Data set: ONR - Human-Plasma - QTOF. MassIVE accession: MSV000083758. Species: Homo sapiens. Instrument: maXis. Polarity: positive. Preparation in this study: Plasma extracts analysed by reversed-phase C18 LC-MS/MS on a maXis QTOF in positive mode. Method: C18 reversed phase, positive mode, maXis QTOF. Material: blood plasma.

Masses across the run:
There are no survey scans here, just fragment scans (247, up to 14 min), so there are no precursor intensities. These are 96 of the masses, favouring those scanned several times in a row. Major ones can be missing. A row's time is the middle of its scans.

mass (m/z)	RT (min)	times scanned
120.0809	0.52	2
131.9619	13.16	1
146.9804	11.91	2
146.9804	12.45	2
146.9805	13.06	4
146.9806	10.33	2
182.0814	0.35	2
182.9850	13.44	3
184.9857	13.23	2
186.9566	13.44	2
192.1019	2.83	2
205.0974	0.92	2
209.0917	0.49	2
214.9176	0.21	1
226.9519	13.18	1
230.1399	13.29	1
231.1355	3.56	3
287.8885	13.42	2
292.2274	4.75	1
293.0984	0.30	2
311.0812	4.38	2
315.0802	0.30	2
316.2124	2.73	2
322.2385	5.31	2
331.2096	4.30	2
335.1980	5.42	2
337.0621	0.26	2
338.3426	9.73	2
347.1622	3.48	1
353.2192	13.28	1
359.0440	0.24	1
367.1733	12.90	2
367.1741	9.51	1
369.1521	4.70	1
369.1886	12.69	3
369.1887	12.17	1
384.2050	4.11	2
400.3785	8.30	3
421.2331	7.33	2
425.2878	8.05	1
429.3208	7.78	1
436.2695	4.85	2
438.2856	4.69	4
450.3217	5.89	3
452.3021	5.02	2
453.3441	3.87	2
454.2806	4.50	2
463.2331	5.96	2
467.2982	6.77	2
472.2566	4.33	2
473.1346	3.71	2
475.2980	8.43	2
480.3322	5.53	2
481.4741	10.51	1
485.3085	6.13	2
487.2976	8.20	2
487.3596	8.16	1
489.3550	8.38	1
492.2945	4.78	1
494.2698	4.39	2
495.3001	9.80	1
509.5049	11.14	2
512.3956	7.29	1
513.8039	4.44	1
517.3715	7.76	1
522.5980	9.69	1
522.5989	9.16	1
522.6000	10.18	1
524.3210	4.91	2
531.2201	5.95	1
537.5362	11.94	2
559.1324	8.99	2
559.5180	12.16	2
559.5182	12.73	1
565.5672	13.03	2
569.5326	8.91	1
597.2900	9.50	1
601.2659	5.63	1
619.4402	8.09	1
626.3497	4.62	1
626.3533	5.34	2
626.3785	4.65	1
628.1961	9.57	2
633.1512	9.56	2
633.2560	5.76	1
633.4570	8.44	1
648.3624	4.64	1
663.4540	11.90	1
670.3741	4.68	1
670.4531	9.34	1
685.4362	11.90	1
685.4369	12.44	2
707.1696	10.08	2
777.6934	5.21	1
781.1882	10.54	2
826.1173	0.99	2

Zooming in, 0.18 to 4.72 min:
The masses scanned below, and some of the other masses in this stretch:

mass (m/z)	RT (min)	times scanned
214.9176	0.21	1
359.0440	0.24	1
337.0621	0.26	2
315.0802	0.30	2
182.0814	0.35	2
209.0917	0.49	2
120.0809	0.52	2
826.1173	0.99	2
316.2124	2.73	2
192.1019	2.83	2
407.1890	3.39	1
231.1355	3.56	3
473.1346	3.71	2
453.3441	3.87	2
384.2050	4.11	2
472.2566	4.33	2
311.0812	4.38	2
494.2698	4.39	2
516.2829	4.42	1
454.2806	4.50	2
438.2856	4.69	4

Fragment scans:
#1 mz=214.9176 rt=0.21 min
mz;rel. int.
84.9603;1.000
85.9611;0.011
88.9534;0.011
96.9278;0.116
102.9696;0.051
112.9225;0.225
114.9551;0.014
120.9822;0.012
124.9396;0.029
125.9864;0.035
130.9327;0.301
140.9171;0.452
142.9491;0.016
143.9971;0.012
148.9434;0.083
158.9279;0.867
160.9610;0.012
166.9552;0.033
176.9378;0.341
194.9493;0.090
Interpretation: Reads as inorganic or metal-containing ion.

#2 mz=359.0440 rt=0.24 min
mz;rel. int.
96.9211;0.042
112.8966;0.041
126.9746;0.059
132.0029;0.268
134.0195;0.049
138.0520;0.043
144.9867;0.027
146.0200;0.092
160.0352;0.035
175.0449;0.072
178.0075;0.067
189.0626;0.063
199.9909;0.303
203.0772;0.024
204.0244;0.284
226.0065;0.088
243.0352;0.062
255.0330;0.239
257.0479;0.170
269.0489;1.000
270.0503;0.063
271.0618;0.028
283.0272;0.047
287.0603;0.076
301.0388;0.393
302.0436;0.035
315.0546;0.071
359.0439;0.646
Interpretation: Candidate ion formulas, none certain: C15H11N4O5S+, score 0.09. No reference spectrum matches.

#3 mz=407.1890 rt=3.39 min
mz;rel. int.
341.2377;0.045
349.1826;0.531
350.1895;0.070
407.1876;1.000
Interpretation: Tentative composition C16H32NaO10+.

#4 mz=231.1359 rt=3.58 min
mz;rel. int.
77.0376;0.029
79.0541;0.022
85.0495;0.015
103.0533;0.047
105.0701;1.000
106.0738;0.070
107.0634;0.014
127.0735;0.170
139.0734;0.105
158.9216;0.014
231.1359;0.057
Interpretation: C11H15N6+; most likely C11H14N6 as [M+H]+. No structure assigned. Class: Benzene and substituted derivatives.
Candidates for C11H14N6 [M+H]+, with the chance of each:
  2-N-[(2-methylphenyl)methyl]-1,3,5-triazine-2,4,6-triamine, Cc1ccccc1CNc1nc(N)nc(N)n1 (0.50)
  2-N-[(4-methylphenyl)methyl]-1,3,5-triazine-2,4,6-triamine, Cc1ccc(CNc2nc(N)nc(N)n2)cc1 (0.04)
  none of these (0.46)

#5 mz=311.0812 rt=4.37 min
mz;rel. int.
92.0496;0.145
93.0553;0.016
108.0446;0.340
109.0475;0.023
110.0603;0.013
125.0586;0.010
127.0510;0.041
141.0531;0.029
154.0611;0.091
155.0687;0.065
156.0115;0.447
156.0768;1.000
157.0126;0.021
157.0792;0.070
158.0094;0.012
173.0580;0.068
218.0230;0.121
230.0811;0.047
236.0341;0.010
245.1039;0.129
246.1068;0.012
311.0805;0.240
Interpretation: Assigned product ions: 156.0768 C6H10N3O2+, 156.0115 C6H6NO2S+, 108.0446 C6H6NO+, 92.0496 C6H6N+. Likely Sulfadimethoxine, COc1cc(NS(=O)(=O)c2ccc(N)cc2)nc(OC)n1 (C12H14N4O4S, [M+H]+). Class: Benzene and substituted derivatives.
Candidates for C12H14N4O4S [M+H]+, with the chance of each:
  Sulfadimethoxine, COc1cc(NS(=O)(=O)c2ccc(N)cc2)nc(OC)n1 (0.79)
  sulphamoprine, COc1cc(OC)nc(NS(=O)(=O)c2ccc(N)cc2)n1 (0.09)
  Sulfadoxine, COc1ncnc(NS(=O)(=O)c2ccc(N)cc2)c1OC (0.05)
  none of these (0.07)

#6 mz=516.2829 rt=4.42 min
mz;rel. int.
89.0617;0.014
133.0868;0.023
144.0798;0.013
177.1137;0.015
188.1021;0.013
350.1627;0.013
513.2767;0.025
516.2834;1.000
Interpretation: Tentative composition C22H46NO10S+. A better scan would help confirm this.

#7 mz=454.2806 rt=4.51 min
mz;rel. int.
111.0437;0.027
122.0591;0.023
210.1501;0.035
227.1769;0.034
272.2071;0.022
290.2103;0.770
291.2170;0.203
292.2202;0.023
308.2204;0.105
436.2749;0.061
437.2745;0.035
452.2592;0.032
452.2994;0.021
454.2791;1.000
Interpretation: Assigned product ions: 291.2170 C15H31O5+, 290.2103 C18H28NO2+, 210.1501 C12H20NO2+. C24H40NO7+; most likely C24H39NO7 as [M+H]+. No structure assigned.

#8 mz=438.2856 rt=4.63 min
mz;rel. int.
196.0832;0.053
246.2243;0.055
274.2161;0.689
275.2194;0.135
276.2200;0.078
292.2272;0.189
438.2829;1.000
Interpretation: Precursor loses C6H10O4 to 292.2272. Tentative composition C24H40NO6+.

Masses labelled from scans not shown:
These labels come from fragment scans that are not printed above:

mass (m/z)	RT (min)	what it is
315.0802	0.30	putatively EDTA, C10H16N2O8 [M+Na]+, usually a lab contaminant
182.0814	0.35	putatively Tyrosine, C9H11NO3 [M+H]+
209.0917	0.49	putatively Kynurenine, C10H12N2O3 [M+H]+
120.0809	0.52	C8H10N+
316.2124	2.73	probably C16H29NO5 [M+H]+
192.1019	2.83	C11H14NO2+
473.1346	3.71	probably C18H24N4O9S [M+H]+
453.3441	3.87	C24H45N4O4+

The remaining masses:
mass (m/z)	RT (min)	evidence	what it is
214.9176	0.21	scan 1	probably an inorganic or metal-containing ion
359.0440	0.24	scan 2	unassigned
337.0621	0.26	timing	probably [M+2Na-H]+ of the molecule that gives 315.0802 (putatively EDTA), usually a lab contaminant
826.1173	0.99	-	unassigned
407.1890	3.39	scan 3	tentatively C16H32NaO10+
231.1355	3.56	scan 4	probably C11H14N6 [M+H]+
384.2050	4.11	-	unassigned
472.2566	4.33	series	likely an ethoxylated polymer, one of a series 44.026 Da apart in neutral mass
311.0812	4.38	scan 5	likely Sulfadimethoxine, C12H14N4O4S [M+H]+, often an added standard
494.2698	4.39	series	likely an ethoxylated polymer, one of a series 44.026 Da apart in neutral mass
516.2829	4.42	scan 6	tentatively C22H46NO10S+, in a PEG-type series, so probably a contaminant
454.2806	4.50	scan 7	probably C24H39NO7 [M+H]+
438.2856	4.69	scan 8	tentatively C24H40NO6+

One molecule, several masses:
- At 0.30 min, 2 masses probably come from one molecule, putatively EDTA (C10H16N2O8), usually a lab contaminant: 315.0802 [M+Na]+ and 337.0621 [M+2Na-H]+.